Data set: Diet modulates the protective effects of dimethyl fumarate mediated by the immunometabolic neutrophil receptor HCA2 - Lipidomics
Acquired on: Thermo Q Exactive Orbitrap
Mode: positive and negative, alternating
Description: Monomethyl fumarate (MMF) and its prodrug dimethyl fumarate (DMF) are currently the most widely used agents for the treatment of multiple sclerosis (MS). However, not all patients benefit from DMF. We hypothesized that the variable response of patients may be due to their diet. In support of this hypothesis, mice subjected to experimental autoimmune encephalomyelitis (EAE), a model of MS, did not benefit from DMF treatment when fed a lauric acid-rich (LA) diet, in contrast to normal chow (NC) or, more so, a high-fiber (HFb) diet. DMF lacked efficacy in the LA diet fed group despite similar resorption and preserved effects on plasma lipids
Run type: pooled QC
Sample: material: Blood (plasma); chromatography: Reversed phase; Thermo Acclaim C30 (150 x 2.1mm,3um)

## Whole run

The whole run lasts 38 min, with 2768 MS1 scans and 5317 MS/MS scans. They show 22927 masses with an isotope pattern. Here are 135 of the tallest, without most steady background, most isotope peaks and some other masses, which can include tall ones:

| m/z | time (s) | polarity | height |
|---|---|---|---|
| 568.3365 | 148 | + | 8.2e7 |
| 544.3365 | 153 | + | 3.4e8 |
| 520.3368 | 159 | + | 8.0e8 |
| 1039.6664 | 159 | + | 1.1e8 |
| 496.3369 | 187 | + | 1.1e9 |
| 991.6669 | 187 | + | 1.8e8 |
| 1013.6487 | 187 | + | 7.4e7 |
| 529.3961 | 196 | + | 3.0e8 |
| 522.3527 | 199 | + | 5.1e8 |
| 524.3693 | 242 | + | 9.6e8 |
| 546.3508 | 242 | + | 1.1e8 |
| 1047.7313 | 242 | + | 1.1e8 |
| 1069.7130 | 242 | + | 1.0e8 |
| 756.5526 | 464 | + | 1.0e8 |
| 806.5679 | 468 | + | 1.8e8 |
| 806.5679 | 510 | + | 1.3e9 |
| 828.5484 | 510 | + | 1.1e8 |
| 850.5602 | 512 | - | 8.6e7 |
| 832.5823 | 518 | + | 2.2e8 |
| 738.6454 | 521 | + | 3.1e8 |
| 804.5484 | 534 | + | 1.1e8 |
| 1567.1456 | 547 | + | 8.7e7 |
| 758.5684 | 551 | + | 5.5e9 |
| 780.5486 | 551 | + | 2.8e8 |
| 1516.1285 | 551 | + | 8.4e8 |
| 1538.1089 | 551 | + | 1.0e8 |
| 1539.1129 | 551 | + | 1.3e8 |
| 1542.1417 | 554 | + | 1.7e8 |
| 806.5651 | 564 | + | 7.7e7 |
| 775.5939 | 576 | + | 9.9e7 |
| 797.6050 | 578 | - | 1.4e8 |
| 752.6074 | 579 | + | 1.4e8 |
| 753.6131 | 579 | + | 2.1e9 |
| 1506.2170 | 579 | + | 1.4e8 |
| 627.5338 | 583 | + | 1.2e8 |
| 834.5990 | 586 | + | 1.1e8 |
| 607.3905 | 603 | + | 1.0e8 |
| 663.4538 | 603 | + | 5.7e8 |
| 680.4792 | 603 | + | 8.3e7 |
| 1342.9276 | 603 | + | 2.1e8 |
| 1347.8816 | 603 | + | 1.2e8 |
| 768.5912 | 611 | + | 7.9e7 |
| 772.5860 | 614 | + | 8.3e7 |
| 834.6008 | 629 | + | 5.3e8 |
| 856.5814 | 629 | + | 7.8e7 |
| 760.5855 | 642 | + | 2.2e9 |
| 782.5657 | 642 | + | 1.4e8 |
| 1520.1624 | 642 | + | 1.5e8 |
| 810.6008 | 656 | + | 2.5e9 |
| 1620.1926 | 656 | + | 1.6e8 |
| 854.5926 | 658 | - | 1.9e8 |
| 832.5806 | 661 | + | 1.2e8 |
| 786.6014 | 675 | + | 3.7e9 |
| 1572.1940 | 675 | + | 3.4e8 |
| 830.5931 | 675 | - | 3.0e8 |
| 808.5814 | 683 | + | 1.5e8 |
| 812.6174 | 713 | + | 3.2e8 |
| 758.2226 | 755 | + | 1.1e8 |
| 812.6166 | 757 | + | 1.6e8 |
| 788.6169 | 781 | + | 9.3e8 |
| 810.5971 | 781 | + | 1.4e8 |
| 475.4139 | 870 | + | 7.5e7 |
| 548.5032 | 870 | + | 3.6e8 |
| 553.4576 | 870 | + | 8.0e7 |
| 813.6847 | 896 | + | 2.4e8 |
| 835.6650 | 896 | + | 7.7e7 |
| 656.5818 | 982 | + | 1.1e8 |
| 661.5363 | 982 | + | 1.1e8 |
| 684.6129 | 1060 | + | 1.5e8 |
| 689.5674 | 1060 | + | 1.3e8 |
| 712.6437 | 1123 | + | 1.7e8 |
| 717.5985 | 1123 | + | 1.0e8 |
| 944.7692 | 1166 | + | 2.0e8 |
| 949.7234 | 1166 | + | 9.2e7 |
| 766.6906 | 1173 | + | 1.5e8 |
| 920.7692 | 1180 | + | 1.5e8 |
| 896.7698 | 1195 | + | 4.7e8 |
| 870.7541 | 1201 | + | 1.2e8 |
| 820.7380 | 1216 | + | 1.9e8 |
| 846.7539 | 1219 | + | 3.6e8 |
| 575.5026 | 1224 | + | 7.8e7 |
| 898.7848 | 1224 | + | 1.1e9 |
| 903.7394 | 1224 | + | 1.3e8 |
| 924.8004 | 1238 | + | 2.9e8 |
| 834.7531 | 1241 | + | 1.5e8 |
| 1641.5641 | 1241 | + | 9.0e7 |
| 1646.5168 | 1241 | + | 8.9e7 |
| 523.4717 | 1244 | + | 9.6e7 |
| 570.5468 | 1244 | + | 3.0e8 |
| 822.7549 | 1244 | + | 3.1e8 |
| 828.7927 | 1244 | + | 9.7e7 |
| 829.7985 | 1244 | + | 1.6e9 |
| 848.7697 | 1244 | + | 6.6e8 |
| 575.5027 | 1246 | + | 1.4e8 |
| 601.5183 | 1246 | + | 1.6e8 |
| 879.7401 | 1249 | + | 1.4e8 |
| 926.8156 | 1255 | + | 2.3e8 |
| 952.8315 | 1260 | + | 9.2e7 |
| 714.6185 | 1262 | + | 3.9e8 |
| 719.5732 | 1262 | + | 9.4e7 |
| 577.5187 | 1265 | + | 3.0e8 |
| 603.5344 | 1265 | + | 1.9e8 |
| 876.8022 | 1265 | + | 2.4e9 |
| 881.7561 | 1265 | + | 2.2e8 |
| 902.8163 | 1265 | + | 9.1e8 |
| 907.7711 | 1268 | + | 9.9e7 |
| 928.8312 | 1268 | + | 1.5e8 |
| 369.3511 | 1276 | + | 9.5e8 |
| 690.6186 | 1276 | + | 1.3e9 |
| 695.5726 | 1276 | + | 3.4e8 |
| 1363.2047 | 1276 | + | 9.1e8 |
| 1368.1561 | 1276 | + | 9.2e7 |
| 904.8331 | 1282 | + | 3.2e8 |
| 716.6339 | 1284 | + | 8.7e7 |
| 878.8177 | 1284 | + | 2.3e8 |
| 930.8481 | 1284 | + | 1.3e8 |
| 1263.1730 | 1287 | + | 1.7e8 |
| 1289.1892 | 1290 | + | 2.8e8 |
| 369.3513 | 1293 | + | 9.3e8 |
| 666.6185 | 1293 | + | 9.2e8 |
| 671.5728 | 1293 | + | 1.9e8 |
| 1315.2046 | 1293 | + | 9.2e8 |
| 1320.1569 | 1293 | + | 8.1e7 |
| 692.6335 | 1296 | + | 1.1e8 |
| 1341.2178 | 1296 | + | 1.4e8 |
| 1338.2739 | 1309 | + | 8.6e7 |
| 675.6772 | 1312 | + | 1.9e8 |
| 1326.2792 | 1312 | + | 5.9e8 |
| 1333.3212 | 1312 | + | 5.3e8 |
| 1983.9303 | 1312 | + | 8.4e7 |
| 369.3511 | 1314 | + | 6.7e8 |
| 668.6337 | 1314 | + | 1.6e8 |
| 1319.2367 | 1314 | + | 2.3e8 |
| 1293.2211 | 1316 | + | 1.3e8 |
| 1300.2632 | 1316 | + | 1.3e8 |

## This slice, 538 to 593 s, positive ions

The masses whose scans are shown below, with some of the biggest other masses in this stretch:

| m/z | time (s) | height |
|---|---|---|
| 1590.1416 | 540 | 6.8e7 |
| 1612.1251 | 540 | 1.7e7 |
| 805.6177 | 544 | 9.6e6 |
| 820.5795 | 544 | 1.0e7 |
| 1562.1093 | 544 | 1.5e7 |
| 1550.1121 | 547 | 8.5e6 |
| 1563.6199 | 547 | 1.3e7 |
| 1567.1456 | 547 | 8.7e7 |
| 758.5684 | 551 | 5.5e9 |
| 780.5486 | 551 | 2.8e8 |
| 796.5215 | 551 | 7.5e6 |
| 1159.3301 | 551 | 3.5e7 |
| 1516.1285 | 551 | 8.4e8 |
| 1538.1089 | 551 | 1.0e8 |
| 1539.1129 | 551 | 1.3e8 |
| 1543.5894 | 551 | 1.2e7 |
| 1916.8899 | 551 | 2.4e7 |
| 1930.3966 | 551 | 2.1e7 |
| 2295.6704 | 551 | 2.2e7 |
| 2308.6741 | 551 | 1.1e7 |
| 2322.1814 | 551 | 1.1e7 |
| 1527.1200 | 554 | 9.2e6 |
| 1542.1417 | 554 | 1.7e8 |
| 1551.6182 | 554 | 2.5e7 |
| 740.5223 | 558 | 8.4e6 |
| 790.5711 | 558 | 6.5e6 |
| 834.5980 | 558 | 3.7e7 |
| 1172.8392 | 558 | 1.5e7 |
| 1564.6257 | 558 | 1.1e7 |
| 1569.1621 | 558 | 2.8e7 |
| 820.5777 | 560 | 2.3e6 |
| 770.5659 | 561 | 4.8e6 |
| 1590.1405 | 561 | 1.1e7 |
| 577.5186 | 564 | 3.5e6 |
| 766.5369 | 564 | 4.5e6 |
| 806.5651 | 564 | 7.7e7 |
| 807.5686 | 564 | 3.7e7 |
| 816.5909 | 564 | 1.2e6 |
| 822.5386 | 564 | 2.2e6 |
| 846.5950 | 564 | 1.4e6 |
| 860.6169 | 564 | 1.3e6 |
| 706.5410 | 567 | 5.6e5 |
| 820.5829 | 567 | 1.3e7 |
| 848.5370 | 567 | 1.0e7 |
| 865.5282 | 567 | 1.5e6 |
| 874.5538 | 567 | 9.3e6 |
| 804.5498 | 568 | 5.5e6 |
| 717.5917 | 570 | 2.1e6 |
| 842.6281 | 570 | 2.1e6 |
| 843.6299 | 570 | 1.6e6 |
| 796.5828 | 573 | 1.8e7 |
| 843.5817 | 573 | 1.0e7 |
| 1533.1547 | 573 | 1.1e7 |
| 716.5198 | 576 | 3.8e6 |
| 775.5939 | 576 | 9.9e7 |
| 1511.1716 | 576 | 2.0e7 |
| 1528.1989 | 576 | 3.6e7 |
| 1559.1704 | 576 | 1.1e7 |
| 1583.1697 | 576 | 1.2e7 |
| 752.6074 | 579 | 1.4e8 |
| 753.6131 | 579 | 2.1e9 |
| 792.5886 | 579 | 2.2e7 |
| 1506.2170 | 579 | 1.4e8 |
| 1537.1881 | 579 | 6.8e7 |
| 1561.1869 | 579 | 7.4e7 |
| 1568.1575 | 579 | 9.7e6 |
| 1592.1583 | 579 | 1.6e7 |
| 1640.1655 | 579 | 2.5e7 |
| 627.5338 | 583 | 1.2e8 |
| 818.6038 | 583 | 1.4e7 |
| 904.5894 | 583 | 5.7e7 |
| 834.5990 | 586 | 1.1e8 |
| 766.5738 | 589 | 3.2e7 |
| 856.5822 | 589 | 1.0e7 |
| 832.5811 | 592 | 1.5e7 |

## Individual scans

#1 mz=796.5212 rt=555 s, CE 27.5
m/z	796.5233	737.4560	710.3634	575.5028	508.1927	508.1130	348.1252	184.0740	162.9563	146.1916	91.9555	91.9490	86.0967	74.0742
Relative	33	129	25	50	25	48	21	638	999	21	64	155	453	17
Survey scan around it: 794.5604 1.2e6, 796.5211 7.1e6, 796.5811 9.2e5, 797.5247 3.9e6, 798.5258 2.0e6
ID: Lipid PC 34:2 (C42H80NO8P, [M+K]+); chains and positions are not fixed. This ion alone may not settle the call. (p = 0.91).
Annotated peaks: 796.5233 precursor; 737.4560 C39H71KO8P+ (loss of C3H9N); 575.5028 C37H67O4+; 162.9563 C2H5KO4P+; 86.0967 C5H12N+

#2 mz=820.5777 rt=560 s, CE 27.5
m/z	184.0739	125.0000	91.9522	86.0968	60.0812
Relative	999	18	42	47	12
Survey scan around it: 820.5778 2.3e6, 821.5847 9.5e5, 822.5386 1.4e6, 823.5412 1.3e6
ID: Likely formula C47H82NO8P ([M+H]+, ion C47H83NO8P+). (p = 0.96).
Annotated peaks: 184.0739 C5H15NO4P+; 86.0968 C5H12N+

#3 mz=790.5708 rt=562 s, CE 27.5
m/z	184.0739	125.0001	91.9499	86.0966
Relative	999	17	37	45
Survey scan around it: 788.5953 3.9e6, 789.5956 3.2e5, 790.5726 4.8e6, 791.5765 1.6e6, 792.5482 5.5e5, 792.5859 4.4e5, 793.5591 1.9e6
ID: Lipid PC O-38:7 (C46H80NO7P, [M+H]+); chains and positions are not fixed. (p = 0.91).
Annotated peaks: 184.0739 C5H15NO4P+; 86.0966 C5H12N+

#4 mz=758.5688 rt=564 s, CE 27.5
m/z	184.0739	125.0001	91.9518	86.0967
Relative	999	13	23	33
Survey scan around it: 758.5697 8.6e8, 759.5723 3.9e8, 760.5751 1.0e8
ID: Appears at about the same time as scan 1, and the two masses fit one molecule, C42H80NO8P, as [M+K]+ there and [M+H]+ here. Lipid PC 34:2 (C42H80NO8P, [M+H]+); chains and positions are not fixed. (p = 0.99).
Annotated peaks: 184.0739 C5H15NO4P+

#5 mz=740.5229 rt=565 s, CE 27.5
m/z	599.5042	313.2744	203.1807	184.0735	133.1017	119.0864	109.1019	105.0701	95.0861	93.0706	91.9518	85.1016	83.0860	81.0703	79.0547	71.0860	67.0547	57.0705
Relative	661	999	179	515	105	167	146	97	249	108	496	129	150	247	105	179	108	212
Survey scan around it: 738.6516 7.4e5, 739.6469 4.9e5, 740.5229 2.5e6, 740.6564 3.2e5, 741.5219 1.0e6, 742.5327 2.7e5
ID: Composition C41H75NO8P+; not identified further. (p = 1.00). Class: Glycerophospholipids.
Annotated peaks: 599.5042 C39H67O4+; 313.2744 C19H37O3+; 203.1807 C15H23+; 184.0735 C5H15NO4P+; 133.1017 C10H13+; 119.0864 C9H11+; 109.1019 C8H13+; 105.0701 C8H9+; 95.0861 C7H11+; 93.0706 C7H9+; 85.1016 C6H13+; 83.0860 C6H11+; 81.0703 C6H9+; 79.0547 C6H7+; 71.0860 C5H11+; 67.0547 C5H7+; 57.0705 C4H9+

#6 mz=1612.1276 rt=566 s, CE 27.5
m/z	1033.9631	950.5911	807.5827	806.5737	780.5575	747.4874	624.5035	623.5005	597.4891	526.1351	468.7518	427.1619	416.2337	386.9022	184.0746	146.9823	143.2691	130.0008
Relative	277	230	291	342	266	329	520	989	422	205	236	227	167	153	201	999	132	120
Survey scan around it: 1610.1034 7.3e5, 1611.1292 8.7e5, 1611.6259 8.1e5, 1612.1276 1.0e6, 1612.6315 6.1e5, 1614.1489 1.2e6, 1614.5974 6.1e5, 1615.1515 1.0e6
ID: Ion formula probably C92H161N2O16P2+. This ion alone may not settle the call. Much of the strong signal is not assigned to this ion.

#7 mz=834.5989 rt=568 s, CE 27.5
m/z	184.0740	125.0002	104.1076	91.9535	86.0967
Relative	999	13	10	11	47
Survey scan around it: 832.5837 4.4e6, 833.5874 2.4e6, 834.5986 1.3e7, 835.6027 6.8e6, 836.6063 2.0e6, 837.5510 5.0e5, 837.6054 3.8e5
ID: PC 40:6, C48H84NO8P, [M+H]+; phosphatidylcholine by its class-specific fragments.
Annotated peaks: 184.0740 C5H15NO4P+; 86.0967 C5H12N+

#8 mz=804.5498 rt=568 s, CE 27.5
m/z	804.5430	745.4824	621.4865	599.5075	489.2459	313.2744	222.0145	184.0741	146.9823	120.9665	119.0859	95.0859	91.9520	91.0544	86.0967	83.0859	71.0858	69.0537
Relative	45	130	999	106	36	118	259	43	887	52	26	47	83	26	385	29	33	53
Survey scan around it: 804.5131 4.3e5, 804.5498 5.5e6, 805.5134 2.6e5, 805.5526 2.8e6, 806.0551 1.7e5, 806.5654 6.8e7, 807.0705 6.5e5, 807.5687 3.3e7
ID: Likely formula C44H80NO8P ([M+Na]+, ion C44H80NNaO8P+). (p = 0.91).
Annotated peaks: 745.4824 C41H71NaO8P+ (loss of C3H9N); 599.5075 C39H67O4+; 313.2744 C19H37O3+; 222.0145 C4H10NNaO6P+; 146.9823 C2H5NaO4P+; 95.0859 C7H11+; 86.0967 C5H12N+

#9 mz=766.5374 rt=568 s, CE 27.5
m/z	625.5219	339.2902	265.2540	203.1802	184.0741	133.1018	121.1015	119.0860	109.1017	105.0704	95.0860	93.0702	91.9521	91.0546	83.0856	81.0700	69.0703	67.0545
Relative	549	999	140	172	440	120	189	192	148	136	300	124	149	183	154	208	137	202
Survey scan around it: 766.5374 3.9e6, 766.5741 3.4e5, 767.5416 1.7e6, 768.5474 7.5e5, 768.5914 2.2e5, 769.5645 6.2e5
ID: Composition C43H77NO8P+; not identified further. (p = 1.00). Class: Glycerophospholipids.
Annotated peaks: 625.5219 C41H69O4+; 339.2902 C21H39O3+; 265.2540 C18H33O+; 203.1802 C15H23+; 184.0741 C5H15NO4P+; 133.1018 C10H13+; 121.1015 C9H13+; 119.0860 C9H11+; 109.1017 C8H13+; 105.0704 C8H9+; 95.0860 C7H11+; 93.0702 C7H9+; 91.0546 C7H7+; 83.0856 C6H11+; 81.0700 C6H9+; 69.0703 C5H9+; 67.0545 C5H7+

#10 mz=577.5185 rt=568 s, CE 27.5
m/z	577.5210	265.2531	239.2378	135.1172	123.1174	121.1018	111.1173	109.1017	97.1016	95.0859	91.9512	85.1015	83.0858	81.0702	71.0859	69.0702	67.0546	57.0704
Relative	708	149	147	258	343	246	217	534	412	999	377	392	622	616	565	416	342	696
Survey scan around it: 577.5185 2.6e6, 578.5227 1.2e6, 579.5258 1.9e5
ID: Ion formula probably C37H69O4+.
Annotated peaks: 577.5210 precursor; 265.2531 C18H33O+; 239.2378 C16H31O+; 135.1172 C10H15+; 123.1174 C9H15+; 121.1018 C9H13+; 111.1173 C8H15+; 109.1017 C8H13+; 97.1016 C7H13+; 95.0859 C7H11+; 85.1015 C6H13+; 83.0858 C6H11+; 81.0702 C6H9+; 71.0859 C5H11+; 69.0702 C5H9+; 67.0546 C5H7+; 57.0704 C4H9+

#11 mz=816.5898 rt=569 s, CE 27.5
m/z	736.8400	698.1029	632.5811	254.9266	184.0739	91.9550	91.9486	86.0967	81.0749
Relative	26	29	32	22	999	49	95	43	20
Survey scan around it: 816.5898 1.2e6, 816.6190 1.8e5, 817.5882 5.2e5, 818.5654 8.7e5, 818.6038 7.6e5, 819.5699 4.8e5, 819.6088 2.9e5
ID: Lipid: PC O-40:8 (C48H82NO7P, [M+H]+).
Annotated peaks: 184.0739 C5H15NO4P+; 86.0967 C5H12N+

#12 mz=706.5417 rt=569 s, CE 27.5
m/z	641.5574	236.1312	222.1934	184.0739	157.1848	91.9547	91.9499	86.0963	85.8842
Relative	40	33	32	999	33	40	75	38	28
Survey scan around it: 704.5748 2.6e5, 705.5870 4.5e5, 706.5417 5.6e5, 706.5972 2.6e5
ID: PC 30:0, C38H76NO8P, [M+H]+; phosphatidylcholine by its class-specific fragments.
Annotated peaks: 184.0739 C5H15NO4P+

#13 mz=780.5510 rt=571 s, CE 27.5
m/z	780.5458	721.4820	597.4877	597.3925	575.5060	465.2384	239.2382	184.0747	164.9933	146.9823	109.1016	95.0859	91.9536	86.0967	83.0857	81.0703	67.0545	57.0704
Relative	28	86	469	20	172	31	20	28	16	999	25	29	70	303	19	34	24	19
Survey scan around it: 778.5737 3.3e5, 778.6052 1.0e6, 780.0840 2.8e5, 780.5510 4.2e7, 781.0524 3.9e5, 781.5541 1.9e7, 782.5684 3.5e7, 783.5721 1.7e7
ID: This mass peaks at the same time as that of scan 1, and together they fit one molecule, C42H80NO8P, as [M+K]+ there and [M+Na]+ here. The ion is then C42H80NNaO8P+.
Annotated peaks: 780.5458 precursor; 721.4820 C39H71NaO8P+ (loss of C3H9N); 146.9823 C2H5NaO4P+; 86.0967 C5H12N+

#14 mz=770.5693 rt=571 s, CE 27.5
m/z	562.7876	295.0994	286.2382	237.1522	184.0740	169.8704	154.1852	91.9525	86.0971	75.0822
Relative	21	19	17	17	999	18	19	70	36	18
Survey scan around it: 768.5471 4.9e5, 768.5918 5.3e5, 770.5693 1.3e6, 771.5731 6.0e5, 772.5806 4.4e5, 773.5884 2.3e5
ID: Ion formula probably C43H81NO8P+. (p = 0.89).
Annotated peaks: 184.0740 C5H15NO4P+

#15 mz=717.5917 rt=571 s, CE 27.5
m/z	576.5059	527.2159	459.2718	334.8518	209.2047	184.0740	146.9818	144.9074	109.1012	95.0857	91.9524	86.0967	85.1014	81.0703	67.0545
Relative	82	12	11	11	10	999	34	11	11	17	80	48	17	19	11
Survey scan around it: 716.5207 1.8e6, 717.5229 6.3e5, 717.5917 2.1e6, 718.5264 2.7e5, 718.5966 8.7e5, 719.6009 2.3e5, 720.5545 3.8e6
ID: Likely formula C40H81N2O6P ([M+H]+, ion C40H82N2O6P+). (p = 0.97).
Annotated peaks: 184.0740 C5H15NO4P+; 86.0967 C5H12N+

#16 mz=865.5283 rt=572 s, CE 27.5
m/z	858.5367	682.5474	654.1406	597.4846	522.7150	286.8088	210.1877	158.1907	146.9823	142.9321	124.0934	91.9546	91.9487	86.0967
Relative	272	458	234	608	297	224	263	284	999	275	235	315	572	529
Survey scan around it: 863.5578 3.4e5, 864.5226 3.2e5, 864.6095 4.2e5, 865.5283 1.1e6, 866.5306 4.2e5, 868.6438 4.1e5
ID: No confident match or formula.

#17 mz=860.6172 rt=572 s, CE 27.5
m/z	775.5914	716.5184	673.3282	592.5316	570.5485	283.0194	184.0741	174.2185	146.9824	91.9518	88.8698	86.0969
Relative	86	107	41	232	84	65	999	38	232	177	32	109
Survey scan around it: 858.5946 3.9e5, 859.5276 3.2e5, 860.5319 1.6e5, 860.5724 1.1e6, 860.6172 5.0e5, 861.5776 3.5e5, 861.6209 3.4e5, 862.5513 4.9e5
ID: Ion formula probably C50H87NO8P+. (p = 0.88) The spectrum may be mixed.
Annotated peaks: 716.5184 C43H73O6P+•; 592.5316 C37H70NO4+; 570.5485 C35H72NO4+; 184.0741 C5H15NO4P+; 86.0969 C5H12N+

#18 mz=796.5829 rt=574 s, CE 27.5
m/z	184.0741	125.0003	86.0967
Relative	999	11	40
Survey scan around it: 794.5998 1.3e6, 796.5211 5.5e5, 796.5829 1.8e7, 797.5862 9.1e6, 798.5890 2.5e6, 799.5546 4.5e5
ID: Ion formula probably C45H83NO8P+.
Annotated peaks: 184.0741 C5H15NO4P+; 86.0967 C5H12N+

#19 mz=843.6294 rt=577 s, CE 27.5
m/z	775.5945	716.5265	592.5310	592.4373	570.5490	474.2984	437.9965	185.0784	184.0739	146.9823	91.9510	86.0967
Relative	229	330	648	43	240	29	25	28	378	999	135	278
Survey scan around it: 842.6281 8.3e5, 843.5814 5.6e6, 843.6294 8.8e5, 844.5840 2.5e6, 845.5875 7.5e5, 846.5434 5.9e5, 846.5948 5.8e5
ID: Ion formula probably C47H89NO9P+. The selected precursor is its M+1 isotope peak. (p = 0.56) The spectrum may be mixed.

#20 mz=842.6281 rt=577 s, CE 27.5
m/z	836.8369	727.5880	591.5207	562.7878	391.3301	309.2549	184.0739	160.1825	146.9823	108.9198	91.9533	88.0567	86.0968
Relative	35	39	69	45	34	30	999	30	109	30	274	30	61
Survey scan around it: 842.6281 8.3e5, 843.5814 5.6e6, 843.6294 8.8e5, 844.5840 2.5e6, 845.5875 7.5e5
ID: Ion formula probably C47H89NO9P+.
Annotated peaks: 184.0739 C5H15NO4P+; 86.0968 C5H12N+

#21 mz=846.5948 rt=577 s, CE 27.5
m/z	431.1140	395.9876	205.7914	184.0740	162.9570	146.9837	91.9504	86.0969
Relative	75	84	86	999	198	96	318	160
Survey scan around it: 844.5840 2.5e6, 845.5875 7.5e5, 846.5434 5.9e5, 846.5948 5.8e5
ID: Ion formula probably C49H85NO8P+. A better scan would help confirm this. (p = 0.70) The spectrum may be mixed.
Annotated peaks: 184.0740 C5H15NO4P+; 146.9837 C4H4O4P+; 86.0969 C5H12N+

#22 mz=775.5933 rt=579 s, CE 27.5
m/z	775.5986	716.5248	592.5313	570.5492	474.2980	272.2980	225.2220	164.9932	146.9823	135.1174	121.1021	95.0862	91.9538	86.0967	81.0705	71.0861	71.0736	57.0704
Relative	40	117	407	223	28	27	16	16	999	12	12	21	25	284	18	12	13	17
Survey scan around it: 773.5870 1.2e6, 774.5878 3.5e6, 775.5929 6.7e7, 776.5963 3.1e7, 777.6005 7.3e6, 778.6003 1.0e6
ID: Ion formula probably C42H84N2O8P+. This ion alone may not settle the call. (p = 0.90).
Annotated peaks: 775.5986 precursor; 716.5248 C39H75NO8P+ (loss of C3H9N); 592.5313 C37H70NO4+; 570.5492 C35H72NO4+; 86.0967 C5H12N+

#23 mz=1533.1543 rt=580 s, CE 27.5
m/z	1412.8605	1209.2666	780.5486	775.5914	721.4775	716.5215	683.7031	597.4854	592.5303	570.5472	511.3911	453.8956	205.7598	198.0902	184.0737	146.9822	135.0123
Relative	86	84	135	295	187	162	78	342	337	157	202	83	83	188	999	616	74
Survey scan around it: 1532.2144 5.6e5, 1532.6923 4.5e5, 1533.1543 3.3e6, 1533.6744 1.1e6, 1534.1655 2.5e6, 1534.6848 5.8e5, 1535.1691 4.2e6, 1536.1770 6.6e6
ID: Composition C84H164N3O16P2+; not identified further. This ion alone may not settle the call.

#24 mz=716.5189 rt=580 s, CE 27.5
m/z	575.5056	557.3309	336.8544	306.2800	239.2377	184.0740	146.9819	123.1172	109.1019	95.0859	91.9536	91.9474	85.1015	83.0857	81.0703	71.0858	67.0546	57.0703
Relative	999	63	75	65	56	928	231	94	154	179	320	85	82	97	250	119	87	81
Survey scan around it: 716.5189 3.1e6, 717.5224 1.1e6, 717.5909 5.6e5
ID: Composition C39H75NO8P+; not identified further. (p = 1.00). Class: Glycerophospholipids.
Annotated peaks: 575.5056 C37H67O4+; 306.2800 C20H36NO+; 239.2377 C16H31O+; 184.0740 C5H15NO4P+; 123.1172 C9H15+; 109.1019 C8H13+; 95.0859 C7H11+; 85.1015 C6H13+; 83.0857 C6H11+; 81.0703 C6H9+; 71.0858 C5H11+; 67.0546 C5H7+; 57.0703 C4H9+

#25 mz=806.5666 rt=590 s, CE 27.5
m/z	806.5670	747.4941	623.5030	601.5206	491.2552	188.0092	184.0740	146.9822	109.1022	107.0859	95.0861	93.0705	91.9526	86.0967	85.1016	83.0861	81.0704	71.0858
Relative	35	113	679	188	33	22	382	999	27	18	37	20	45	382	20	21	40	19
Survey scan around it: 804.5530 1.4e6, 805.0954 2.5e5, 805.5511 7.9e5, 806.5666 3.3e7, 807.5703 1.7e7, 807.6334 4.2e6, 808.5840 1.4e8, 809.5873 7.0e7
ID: Likely formula C44H82NO8P ([M+Na]+, ion C44H82NNaO8P+). (p = 0.81).
Annotated peaks: 806.5670 precursor; 747.4941 C41H73NaO8P+ (loss of C3H9N); 146.9822 C2H5NaO4P+; 86.0967 C5H12N+; 81.0704 C6H9+

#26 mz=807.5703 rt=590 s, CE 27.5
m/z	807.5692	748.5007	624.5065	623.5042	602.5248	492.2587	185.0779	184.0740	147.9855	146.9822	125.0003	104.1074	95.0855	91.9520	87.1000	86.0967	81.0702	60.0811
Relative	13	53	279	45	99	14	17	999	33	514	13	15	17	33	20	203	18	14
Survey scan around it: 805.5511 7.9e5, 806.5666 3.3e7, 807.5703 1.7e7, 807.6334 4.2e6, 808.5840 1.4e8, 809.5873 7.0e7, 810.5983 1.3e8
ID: Ion formula probably C44H82NNaO8P+. (p = 0.86) Class: Glycerophospholipids. The selected precursor is its M+1 isotope peak.

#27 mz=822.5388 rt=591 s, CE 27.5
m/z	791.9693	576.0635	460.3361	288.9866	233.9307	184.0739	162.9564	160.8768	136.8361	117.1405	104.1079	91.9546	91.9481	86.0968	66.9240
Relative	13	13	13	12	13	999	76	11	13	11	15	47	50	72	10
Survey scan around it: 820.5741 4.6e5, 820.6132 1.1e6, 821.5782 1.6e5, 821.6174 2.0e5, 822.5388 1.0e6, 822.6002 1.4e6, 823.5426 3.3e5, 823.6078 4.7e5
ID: Comes out with scan 25, and together they fit one molecule, C44H82NO8P, as [M+Na]+ there and [M+K]+ here. Probably PC 36:3, C44H82NO8P, as [M+K]+. This ion alone may not settle the call. (p = 0.85) The spectrum may be mixed.
Annotated peaks: 162.9564 C2H5KO4P+; 86.0968 C5H12N+

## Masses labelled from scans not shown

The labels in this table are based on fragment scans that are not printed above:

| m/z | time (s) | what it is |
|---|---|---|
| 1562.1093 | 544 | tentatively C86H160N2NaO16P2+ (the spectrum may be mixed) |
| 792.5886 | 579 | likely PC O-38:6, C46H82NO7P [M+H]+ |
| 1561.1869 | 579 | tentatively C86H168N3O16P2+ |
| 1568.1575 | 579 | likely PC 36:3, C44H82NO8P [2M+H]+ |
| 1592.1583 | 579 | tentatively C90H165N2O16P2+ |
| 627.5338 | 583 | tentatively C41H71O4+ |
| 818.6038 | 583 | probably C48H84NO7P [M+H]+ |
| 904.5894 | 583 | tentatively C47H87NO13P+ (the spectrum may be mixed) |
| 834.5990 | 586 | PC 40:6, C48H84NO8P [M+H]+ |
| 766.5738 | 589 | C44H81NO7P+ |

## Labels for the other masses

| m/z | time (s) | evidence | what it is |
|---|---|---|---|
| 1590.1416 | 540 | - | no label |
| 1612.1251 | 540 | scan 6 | tentatively C92H161N2O16P2+ (the spectrum may be mixed) |
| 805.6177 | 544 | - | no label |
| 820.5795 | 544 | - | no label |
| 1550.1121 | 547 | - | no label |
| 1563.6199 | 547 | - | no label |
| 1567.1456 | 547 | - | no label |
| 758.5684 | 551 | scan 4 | PC 34:2, C42H80NO8P [M+H]+ |
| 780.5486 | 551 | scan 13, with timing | probably [M+Na]+ of the molecule that gives 758.5684 (PC 34:2) |
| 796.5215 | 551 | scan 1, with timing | probably [M+K]+ of the molecule that gives 758.5684 (PC 34:2) |
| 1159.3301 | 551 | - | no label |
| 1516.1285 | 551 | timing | probably [2M+H]+ of the molecule that gives 758.5684 (PC 34:2) |
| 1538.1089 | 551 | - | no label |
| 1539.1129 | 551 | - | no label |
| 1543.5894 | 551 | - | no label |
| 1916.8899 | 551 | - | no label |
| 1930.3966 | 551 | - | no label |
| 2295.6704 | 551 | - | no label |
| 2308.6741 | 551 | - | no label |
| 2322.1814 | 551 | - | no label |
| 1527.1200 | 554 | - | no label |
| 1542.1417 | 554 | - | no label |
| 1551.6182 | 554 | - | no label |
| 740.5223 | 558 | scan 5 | C41H75NO8P+ |
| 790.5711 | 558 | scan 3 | PC O-38:7, C46H80NO7P [M+H]+ |
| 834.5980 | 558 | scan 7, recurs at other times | PC 40:6, C48H84NO8P [M+H]+ (perhaps background, or a peak's tail) |
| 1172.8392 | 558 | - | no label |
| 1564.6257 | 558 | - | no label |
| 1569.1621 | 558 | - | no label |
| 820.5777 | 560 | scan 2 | probably C47H82NO8P [M+H]+ |
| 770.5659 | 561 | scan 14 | tentatively C43H81NO8P+ |
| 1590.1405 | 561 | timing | probably [2M+Na]+ of the molecule that gives 822.5386 (likely PC 36:3) |
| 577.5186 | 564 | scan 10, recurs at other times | tentatively C37H69O4+ (perhaps background, or a peak's tail) |
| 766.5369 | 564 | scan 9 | C43H77NO8P+ |
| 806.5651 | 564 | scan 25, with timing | probably [M+Na]+ of the molecule that gives 822.5386 (likely PC 36:3) |
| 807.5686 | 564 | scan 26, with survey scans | probably an isotope peak of 806.5651 |
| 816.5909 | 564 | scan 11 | PC O-40:8, C48H82NO7P [M+H]+ |
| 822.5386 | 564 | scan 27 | likely PC 36:3, C44H82NO8P [M+K]+ (the spectrum may be mixed) |
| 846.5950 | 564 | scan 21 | tentatively C49H85NO8P+ (the spectrum may be mixed) |
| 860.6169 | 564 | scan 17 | tentatively C50H87NO8P+ (the spectrum may be mixed) |
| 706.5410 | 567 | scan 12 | PC 30:0, C38H76NO8P [M+H]+ |
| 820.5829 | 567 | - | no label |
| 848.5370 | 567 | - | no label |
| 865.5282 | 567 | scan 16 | no label |
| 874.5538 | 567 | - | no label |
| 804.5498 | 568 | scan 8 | probably C44H80NO8P [M+Na]+ |
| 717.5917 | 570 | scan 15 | probably C40H81N2O6P [M+H]+ |
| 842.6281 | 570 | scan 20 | tentatively C47H89NO9P+ |
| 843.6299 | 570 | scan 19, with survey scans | probably an isotope peak of 842.6281 |
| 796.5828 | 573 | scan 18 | tentatively C45H83NO8P+ |
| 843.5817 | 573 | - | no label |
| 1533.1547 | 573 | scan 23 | probably C84H164N3O16P2+ |
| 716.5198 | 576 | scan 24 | C39H75NO8P+ |
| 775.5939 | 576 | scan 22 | tentatively C42H84N2O8P+ |
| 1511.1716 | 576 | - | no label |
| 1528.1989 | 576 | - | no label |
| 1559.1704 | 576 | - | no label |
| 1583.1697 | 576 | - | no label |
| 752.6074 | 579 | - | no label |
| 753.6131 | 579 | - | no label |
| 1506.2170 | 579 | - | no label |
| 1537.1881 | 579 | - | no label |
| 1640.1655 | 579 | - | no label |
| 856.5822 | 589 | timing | probably [M+Na]+ of the molecule that gives 834.5990 (PC 40:6) |
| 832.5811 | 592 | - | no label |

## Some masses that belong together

- At 551 s, 4 masses probably come from one molecule, PC 34:2 (C42H80NO8P): 758.5684 [M+H]+, 780.5486 [M+Na]+, 796.5215 [M+K]+ and 1516.1285 [2M+H]+.
- At 564 s, 3 masses probably come from one molecule, likely PC 36:3 (C44H82NO8P): 822.5386 [M+K]+, 806.5651 [M+Na]+ and 1590.1405 [2M+Na]+.
- At 586 s, 2 masses probably come from one molecule, PC 40:6 (C48H84NO8P): 834.5990 [M+H]+ and 856.5822 [M+Na]+.